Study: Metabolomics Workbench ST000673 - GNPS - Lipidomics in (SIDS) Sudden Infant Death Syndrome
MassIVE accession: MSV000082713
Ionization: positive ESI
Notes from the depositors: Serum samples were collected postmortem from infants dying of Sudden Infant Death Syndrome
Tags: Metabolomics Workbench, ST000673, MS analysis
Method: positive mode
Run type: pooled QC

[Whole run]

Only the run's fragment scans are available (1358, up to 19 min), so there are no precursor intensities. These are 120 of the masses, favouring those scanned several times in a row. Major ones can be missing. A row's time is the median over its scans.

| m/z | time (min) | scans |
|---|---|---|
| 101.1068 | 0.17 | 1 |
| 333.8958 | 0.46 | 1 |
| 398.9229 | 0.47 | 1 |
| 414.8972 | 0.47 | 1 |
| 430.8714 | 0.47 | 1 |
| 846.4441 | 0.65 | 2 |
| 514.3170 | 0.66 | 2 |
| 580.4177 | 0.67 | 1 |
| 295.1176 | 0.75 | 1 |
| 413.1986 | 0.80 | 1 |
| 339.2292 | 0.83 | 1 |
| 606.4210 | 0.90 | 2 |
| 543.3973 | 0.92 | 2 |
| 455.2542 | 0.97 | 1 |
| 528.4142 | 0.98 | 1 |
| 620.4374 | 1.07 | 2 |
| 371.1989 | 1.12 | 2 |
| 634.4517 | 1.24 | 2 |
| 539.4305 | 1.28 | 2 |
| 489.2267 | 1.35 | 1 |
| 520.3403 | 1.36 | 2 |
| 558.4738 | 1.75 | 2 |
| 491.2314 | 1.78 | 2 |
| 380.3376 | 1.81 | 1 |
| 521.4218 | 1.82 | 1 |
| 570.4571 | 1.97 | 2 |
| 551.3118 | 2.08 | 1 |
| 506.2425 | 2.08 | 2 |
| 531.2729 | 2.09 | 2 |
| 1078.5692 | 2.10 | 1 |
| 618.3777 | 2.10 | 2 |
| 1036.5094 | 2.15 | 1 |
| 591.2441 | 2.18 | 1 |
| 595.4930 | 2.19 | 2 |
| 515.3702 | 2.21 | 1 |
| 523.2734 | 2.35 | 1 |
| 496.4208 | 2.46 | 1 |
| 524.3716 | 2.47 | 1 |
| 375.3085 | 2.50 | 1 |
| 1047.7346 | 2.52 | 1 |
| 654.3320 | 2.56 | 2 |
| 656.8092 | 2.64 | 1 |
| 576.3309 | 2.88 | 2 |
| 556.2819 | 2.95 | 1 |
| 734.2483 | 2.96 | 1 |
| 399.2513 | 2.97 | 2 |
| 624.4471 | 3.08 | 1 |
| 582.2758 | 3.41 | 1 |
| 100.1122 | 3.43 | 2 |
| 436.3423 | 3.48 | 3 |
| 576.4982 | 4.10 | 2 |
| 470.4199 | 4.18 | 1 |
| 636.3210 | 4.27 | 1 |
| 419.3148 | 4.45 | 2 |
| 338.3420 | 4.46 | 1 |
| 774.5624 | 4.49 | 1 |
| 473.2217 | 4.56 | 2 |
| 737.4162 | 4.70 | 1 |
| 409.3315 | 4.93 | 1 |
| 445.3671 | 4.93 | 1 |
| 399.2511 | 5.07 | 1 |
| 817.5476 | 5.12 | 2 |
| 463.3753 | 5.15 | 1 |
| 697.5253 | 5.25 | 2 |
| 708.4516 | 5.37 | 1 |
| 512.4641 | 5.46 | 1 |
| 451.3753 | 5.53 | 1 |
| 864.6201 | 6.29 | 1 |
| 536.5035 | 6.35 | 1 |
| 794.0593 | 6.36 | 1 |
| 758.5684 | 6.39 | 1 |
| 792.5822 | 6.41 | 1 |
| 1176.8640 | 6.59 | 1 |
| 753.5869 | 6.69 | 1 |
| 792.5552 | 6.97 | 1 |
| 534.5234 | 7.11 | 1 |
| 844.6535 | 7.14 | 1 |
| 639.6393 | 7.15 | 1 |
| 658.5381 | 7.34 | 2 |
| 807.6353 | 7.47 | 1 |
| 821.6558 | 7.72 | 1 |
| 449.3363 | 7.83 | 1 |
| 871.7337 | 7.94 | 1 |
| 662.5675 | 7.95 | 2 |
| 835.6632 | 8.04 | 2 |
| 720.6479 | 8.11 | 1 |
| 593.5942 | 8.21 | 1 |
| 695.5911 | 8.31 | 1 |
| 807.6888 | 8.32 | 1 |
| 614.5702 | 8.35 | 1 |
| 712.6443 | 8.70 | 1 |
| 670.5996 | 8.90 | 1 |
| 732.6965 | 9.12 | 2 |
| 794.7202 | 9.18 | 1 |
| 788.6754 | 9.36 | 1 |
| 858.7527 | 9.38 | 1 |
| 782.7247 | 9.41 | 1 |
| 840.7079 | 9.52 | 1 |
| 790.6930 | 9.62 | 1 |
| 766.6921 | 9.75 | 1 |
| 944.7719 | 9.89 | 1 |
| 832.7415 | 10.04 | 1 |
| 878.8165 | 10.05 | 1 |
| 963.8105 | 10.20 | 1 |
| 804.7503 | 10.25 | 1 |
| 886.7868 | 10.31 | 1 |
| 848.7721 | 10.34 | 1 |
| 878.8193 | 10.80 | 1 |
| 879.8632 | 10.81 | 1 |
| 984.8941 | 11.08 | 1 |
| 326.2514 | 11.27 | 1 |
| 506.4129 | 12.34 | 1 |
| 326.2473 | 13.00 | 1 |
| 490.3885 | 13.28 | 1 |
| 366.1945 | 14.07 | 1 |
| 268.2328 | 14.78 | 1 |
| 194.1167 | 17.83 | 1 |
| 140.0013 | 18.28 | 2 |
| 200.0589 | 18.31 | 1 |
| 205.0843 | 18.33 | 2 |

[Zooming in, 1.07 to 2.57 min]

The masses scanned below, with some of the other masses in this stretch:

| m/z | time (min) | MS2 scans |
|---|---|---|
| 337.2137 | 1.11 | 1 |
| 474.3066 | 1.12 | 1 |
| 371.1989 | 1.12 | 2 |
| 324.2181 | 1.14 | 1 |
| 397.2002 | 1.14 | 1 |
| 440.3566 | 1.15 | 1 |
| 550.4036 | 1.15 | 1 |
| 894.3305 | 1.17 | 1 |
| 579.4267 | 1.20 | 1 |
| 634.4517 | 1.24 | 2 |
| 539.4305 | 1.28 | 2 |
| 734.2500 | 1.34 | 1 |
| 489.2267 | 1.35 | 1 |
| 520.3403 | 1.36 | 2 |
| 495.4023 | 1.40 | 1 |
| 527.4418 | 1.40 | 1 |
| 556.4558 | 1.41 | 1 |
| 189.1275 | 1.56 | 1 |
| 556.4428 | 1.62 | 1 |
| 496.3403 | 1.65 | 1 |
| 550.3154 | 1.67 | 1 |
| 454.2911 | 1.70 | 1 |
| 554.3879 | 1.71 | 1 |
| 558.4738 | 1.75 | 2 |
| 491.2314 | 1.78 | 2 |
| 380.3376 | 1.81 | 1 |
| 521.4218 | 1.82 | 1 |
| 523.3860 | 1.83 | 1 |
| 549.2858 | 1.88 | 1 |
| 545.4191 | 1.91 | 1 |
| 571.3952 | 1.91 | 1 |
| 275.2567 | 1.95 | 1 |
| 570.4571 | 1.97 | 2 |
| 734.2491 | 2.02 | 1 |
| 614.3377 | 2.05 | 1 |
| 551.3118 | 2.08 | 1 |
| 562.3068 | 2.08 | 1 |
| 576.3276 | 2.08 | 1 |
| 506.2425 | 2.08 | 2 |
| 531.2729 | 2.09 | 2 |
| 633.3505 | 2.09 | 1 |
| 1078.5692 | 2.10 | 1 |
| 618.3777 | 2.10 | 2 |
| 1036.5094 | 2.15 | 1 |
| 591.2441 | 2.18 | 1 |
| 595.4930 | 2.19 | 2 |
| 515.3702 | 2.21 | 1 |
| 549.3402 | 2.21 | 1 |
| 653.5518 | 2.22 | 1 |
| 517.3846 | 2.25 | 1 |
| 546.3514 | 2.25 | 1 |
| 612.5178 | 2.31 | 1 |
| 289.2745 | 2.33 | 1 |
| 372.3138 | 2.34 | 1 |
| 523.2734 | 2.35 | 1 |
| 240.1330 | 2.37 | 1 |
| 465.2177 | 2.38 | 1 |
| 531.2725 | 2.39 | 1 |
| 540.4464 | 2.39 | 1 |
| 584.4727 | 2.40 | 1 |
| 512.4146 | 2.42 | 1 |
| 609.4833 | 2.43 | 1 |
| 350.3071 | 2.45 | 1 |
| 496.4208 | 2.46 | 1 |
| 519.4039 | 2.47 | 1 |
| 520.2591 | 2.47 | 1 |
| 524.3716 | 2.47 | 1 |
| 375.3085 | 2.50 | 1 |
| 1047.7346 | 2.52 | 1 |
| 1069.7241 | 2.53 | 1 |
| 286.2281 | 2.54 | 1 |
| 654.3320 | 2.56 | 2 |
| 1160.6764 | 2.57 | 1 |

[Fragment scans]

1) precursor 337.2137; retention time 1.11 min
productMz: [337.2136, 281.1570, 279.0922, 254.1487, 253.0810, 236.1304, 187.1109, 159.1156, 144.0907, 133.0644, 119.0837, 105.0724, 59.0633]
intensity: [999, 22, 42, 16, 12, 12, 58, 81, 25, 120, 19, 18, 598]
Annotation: Best ion formula, uncertain: C18H34KO3+. This ion alone may not settle the call.

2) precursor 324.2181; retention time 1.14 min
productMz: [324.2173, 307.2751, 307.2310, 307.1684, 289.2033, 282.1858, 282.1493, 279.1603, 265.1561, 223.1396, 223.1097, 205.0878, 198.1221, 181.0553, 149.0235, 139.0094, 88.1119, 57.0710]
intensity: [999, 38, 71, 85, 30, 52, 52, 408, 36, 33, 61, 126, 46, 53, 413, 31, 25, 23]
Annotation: Best ion formula, uncertain: C18H30NO4+. This scan alone may not settle the call. Confidence 0.74.
Peak assignments:
88.1119 = C5H14N+
149.0235 = C8H5O3+
279.1603 = C16H23O4+ (C2H7N lost)
324.2173 = C18H30NO4+ (precursor)

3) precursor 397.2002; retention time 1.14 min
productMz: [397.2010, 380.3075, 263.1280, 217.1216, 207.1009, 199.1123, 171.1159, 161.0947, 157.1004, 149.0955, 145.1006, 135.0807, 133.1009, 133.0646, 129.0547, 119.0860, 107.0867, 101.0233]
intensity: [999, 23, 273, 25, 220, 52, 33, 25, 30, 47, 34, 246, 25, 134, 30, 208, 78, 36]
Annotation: Best ion formula, uncertain: C24H29O5+. Confidence 0.58.
Peak assignments:
101.0233 = C4H5O3+
107.0867 = C8H11+
119.0860 = C9H11+
129.0547 = C6H9O3+
133.0646 = C9H9O+
133.1009 = C10H13+
135.0807 = C9H11O+
145.1006 = C11H13+
149.0955 = C10H13O+
199.1123 = C14H15O+
207.1009 = C12H15O3+
217.1216 = C14H17O2+
263.1280 = C15H19O4+
397.2010 = C24H29O5+ (precursor)
Ranked candidates for C24H30O6 [M+H-H2O]+:
Dimethyldibenzylidene sorbitol, Cc1ccc(C2OC3COC(c4ccc(C)c(C)c4)OC3C(C(O)CO)O2)cc1C, p=10%
Cc1cc(C)cc(C2OC3COC(c4cc(C)cc(C)c4)OC3C(C(O)CO)O2)c1, p=3%
other, p=87%

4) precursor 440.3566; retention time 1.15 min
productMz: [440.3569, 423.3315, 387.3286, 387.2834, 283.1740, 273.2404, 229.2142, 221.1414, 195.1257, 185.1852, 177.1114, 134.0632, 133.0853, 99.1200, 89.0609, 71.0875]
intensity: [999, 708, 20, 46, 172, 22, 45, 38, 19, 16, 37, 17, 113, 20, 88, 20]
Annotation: Tentatively CCCCCCCCCCOCCOCCOCCOCCOCCOCCO or a related isomer (C22H46O7, [M+NH4]+). Confidence 0.53. Likely class: Organooxygen compounds.
Peak assignments:
133.0853 = C6H13O3+
177.1114 = C8H17O4+
283.1740 = C12H27O7+
423.3315 = C22H47O7+ (NH3 lost)
440.3569 = C22H50NO7+ (precursor)

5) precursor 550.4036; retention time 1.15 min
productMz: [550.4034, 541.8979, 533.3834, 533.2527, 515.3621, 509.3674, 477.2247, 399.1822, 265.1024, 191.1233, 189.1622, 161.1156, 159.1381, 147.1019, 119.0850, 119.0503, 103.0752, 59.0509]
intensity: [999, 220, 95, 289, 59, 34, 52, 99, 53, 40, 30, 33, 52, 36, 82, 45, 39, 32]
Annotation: Fragments with one fitting formula: 119.0850 C9H11+.

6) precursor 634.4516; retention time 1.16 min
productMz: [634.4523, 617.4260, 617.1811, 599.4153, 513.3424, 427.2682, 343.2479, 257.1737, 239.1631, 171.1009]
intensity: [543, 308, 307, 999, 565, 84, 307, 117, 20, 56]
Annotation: Ion C33H64NO10+, likely [M+NH4]+ of C33H60O10; structure open. Confidence 0.73.
Peak assignments:
171.1009 = C9H15O3+
257.1737 = C14H25O4+
343.2479 = C19H35O5+
599.4153 = C33H59O9+ (H2O + NH3 lost)
617.4260 = C33H61O10+ (NH3 lost)
634.4523 = C33H64NO10+ (precursor)
Ranked candidates for C33H60O10 [M+NH4]+:
CC(C)(CO)COC(=O)CCCCCCCC(=O)OCC(C)(C)COC(=O)CCCCCCCC(=O)OCC(C)(C)CO (in silico), p=17%
other, p=83%

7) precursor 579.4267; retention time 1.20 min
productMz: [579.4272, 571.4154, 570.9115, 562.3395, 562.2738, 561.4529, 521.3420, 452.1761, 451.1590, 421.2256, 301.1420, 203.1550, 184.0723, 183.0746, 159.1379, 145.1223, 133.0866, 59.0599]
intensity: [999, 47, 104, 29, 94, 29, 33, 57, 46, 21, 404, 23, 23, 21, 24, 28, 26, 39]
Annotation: Fragments with one fitting formula: 133.0866 C6H13O3+, 59.0599 C2H7N2+.

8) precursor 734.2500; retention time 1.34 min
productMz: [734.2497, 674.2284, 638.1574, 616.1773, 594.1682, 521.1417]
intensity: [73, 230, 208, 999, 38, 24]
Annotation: Neutral losses: C2H4O2 to 674.2284. Tentative formulas, best first: C31H44NO19+ 0.22.

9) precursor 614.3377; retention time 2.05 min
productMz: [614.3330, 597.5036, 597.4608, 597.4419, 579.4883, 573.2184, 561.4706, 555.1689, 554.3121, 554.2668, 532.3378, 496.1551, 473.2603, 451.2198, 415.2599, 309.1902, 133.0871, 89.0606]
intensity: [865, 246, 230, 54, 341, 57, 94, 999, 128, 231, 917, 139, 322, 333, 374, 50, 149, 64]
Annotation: Fragments with one fitting formula: 133.0871 C6H13O3+, 89.0606 C4H9O2+.

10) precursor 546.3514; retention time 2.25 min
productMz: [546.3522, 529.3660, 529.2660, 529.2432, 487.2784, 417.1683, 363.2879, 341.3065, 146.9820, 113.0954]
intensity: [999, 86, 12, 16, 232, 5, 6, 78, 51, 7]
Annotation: Likely the lipid LPC 18:0 (C26H54NO7P, [M+Na]+). Confidence 0.72.
Peak assignments:
146.9820 = C2H5NaO4P+
341.3065 = C21H41O3+
487.2784 = C23H45NaO7P+ (C3H9N lost)
546.3522 = C26H54NNaO7P+ (precursor)

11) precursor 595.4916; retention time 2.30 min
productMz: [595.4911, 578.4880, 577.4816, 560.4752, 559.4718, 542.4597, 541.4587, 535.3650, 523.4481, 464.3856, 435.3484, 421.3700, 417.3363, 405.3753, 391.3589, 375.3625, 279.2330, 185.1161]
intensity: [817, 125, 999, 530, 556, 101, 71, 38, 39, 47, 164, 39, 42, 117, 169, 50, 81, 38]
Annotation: Ion C36H67O6+, likely [M+H]+ of C36H66O6; structure open. Confidence 0.86.
Peak assignments:
279.2330 = C18H31O2+
375.3625 = C26H47O+
391.3589 = C26H47O2+
405.3753 = C27H49O2+
435.3484 = C27H47O4+
559.4718 = C36H63O4+ (2 H2O lost)
577.4816 = C36H65O5+ (H2O lost)
578.4880 = C36H66O5+•
595.4911 = C36H67O6+ (precursor)

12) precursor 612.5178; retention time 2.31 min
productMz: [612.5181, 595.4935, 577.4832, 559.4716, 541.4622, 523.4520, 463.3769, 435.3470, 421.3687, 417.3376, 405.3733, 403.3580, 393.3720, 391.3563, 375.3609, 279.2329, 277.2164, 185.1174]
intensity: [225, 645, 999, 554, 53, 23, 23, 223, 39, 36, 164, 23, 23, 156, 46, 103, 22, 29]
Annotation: Ion C36H70NO6+, likely [M+NH4]+ of C36H66O6; structure open. Confidence 0.86.
Peak assignments:
279.2329 = C18H31O2+
375.3609 = C26H47O+
391.3563 = C26H47O2+
405.3733 = C27H49O2+
541.4622 = C36H61O3+
559.4716 = C36H63O4+ (2 H2O + NH3 lost)
577.4832 = C36H65O5+ (H2O + NH3 lost)
595.4935 = C36H67O6+ (NH3 lost)
612.5181 = C36H70NO6+ (precursor)

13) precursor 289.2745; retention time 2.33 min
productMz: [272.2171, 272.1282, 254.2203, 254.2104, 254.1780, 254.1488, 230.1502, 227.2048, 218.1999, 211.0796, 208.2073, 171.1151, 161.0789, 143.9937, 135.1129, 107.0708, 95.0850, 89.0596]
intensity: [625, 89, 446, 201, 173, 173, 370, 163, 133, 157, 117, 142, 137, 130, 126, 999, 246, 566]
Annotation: Fragments with one fitting formula: 107.0708 C4H11O3+, 89.0596 C4H9O2+. Often a marker: 89.0596 (polyethylene glycol unit); isomers are possible.

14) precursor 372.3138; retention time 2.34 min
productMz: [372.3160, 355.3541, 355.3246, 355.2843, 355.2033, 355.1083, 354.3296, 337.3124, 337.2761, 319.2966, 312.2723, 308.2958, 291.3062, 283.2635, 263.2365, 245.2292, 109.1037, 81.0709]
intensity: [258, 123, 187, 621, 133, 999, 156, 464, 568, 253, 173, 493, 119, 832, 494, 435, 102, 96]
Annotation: Neutral losses: H2O + NH3 to 337.2761. Fragments with one fitting formula: 81.0709 C6H9+.

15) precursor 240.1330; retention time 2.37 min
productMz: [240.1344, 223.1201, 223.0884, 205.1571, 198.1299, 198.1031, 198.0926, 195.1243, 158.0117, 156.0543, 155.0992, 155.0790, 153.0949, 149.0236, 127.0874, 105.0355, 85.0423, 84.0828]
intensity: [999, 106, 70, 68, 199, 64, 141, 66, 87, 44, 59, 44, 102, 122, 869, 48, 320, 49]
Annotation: Fragments with one fitting formula: 127.0874 C6H11N2O+.

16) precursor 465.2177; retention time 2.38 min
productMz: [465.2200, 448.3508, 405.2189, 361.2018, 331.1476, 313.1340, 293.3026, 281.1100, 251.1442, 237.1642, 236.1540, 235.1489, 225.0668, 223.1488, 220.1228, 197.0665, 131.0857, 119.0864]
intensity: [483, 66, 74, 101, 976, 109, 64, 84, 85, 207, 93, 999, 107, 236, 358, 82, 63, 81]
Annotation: Fragments with one fitting formula: 131.0857 C10H11+, 119.0864 C9H11+.

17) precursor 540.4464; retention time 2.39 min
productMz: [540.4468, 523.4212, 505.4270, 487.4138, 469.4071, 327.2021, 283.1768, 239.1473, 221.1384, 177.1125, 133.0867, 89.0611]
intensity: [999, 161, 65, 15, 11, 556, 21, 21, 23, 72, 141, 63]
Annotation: Ion C28H62NO8+, likely [M+NH4]+ of C28H58O8; structure open. Confidence 0.87.
Peak assignments:
327.2021 = C14H31O8+
523.4212 = C28H59O8+ (NH3 lost)
540.4468 = C28H62NO8+ (precursor)
Ranked candidates for C28H58O8 [M+NH4]+:
CCCCCCCCCCCCCCOCCOCCOCCOCCOCCOCCOCCO, p=26%
CCCCCCCCCCCCC(C)OCCOCCOCCOCCOCCOCCOCCO (in silico), p=6%
other, p=68%

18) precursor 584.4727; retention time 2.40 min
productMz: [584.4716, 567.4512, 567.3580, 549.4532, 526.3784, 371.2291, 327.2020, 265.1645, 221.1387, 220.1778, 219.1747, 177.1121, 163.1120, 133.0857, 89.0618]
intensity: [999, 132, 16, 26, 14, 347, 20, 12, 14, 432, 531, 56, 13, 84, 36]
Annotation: Likely CCCCCCCCCCCCCCOCCOCCOCCOCCOCCOCCOCCOCCO or a close isomer (C30H62O9, [M+NH4]+). Confidence 0.73. Likely class: Organooxygen compounds.
Peak assignments:
133.0857 = C6H13O3+
177.1121 = C8H17O4+
219.1747 = C15H23O+
371.2291 = C16H35O9+
584.4716 = C30H66NO9+ (precursor)

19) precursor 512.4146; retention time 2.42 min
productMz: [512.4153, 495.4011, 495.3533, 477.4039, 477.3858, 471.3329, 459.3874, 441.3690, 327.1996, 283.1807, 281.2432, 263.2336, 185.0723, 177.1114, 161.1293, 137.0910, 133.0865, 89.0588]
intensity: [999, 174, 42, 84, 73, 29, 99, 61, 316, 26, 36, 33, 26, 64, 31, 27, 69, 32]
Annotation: Best ion formula, uncertain: C26H58NO8+. This scan alone may not settle the call.

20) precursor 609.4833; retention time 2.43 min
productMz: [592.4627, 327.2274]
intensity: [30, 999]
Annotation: Tentative formulas, best first: C35H65N2O6+ 0.10.

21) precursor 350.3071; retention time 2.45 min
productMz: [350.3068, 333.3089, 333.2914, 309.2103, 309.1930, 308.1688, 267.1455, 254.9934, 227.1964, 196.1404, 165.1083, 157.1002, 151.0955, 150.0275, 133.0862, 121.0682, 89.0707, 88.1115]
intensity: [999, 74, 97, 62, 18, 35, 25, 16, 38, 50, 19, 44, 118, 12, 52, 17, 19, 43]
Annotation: Best ion formula, uncertain: C22H40NO2+. This scan alone may not settle the call.

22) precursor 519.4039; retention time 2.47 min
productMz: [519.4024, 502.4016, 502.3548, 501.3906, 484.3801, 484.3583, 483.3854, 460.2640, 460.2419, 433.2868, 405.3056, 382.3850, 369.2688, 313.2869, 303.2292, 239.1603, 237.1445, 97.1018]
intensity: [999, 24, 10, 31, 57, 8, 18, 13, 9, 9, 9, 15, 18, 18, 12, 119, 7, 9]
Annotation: Neutral losses: 2 H2O to 483.3854. Fragments with one fitting formula: 97.1018 C7H13+.

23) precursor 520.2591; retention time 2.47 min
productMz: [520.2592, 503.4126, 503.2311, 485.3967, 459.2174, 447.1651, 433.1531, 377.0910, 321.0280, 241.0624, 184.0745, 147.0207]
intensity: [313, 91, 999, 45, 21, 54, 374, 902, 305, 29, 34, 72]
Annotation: Neutral losses: NH3 to 503.2311. Tentative formulas, best first: C28H39KN3O4+ 0.86. The first would be C28H39N3O4 as [M+K]+. Assuming C28H39KN3O4+: fragments: 503.2311 C28H36KN2O4+, 433.1531 C23H26KN2O4+, 377.0910 C19H18KN2O4+, 321.0280 C15H10KN2O4+, 147.0207 C7H8KO+.

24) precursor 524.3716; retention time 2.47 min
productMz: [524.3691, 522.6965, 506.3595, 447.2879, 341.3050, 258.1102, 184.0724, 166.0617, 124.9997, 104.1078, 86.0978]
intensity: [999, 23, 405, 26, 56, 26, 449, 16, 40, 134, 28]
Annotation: lysophosphatidylcholine; LPC 18:0; C26H54NO7P; [M+H]+.
Peak assignments:
104.1078 = C5H14NO+
124.9997 = C2H6O4P+
258.1102 = C8H21NO6P+
341.3050 = C21H41O3+
447.2879 = C23H44O6P+
506.3595 = C26H53NO6P+ (H2O lost)
524.3691 = C26H55NO7P+ (precursor)

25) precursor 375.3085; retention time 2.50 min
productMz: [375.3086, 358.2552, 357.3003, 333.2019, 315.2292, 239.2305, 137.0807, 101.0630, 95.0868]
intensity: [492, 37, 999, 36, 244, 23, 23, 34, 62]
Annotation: Tentative formulas, best first: C21H43O5+ 0.66. The first would be C21H42O5 as [M+H]+.

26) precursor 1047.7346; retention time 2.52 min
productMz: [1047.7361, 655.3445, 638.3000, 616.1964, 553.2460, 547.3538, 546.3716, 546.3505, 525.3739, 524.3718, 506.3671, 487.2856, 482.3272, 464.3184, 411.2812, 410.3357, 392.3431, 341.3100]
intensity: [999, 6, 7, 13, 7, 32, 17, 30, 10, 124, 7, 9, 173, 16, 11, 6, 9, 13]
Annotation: Appears at about the same time as scan 24, and the two masses fit one molecule, C26H54NO7P, as [M+H]+ there and [2M+H]+ here. That would make the ion C52H109N2O14P2+.

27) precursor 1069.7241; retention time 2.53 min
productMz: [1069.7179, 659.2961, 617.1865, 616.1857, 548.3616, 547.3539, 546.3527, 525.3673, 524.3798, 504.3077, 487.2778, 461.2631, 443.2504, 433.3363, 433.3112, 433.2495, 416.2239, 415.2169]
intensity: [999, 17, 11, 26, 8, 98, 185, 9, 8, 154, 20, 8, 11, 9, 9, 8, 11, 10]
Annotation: Elutes with scan 24, and the two masses fit one molecule, C26H54NO7P, as [M+H]+ there and [2M+Na]+ here. That would make the ion C52H108N2NaO14P2+.

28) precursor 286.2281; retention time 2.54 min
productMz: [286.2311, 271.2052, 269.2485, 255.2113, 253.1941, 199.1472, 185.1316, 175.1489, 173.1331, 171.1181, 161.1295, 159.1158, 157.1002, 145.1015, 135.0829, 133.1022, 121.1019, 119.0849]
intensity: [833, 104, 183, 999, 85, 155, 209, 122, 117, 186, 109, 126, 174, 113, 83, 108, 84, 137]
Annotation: Fragments with one fitting formula: 173.1331 C13H17+, 171.1181 C13H15+, 145.1015 C11H13+, 133.1022 C10H13+, 121.1019 C9H13+, 119.0849 C9H11+.

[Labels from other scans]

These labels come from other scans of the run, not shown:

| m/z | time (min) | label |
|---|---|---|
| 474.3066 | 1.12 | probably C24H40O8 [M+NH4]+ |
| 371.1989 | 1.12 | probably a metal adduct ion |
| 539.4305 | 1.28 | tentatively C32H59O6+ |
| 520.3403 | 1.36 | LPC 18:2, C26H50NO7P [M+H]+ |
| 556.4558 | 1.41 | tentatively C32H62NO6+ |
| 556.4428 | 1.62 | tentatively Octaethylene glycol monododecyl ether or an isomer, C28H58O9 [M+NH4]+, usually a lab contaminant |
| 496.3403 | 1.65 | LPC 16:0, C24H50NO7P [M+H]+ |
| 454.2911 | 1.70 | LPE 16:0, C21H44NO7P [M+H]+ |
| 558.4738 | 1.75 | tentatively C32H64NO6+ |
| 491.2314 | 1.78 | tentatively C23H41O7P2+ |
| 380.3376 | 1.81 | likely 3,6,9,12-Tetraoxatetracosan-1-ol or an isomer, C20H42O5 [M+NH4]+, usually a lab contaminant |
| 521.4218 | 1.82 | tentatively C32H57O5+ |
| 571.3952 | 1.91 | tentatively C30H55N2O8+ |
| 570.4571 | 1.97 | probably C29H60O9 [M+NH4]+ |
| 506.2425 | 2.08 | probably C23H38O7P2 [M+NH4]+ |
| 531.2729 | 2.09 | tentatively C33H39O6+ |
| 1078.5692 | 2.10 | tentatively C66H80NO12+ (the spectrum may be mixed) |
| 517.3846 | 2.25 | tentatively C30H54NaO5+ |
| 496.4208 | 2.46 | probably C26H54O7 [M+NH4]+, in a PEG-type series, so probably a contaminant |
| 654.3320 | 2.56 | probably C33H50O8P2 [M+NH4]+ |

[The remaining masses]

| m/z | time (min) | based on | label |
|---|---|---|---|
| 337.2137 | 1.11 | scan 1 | tentatively C18H34KO3+ |
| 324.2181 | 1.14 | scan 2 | tentatively C18H30NO4+ |
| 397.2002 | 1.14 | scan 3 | tentatively C24H29O5+ |
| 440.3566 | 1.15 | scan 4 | tentatively CCCCCCCCCCOCCOCCOCCOCCOCCOCCO or an isomer, C22H46O7 [M+NH4]+, usually a lab contaminant |
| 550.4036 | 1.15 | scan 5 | not assigned |
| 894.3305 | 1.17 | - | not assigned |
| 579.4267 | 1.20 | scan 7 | not assigned |
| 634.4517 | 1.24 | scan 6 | probably C33H60O10 [M+NH4]+, in a PEG-type series, so probably a contaminant |
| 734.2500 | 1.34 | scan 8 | not assigned |
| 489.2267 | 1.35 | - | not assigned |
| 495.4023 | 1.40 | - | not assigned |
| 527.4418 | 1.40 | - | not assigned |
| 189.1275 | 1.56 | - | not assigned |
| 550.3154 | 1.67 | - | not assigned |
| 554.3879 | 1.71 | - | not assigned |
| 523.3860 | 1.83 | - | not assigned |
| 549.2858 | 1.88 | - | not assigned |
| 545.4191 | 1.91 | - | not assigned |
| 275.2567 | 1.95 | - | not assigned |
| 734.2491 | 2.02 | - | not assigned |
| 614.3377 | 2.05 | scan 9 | not assigned |
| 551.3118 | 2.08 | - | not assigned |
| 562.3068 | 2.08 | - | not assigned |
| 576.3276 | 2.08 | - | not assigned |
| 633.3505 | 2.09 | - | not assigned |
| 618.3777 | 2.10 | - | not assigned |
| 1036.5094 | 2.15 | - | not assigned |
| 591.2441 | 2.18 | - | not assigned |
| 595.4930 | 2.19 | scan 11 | probably C36H66O6 [M+H]+ |
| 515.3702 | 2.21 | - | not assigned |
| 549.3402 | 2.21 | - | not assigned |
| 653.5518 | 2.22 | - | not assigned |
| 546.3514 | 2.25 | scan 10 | likely LPC 18:0, C26H54NO7P [M+Na]+ |
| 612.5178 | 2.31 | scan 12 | probably C36H66O6 [M+NH4]+ |
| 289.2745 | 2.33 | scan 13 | not assigned |
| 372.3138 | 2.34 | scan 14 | not assigned |
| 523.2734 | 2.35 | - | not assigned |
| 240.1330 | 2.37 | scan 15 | not assigned |
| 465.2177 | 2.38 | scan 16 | not assigned |
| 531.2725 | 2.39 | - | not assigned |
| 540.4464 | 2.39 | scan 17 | probably C28H58O8 [M+NH4]+, in a PEG-type series, so probably a contaminant |
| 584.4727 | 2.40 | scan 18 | likely CCCCCCCCCCCCCCOCCOCCOCCOCCOCCOCCOCCOCCO or an isomer, C30H62O9 [M+NH4]+, usually a lab contaminant |
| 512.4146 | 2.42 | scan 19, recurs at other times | tentatively C26H58NO8+ (perhaps background, or a peak's tail) |
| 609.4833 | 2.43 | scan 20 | not assigned |
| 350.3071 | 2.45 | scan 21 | tentatively C22H40NO2+ |
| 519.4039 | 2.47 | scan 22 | not assigned |
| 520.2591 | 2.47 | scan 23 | not assigned |
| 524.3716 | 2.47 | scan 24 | LPC 18:0, C26H54NO7P [M+H]+ |
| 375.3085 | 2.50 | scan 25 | not assigned |
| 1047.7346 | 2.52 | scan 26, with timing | probably [2M+H]+ of the molecule that gives 524.3716 (LPC 18:0) |
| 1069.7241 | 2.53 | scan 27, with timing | probably [2M+Na]+ of the molecule that gives 524.3716 (LPC 18:0) |
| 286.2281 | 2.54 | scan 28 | not assigned |
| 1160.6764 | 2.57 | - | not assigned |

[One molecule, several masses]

- At 2.47 min, 3 masses probably come from one molecule, LPC 18:0 (C26H54NO7P): 524.3716 [M+H]+, 1047.7346 [2M+H]+ and 1069.7241 [2M+Na]+.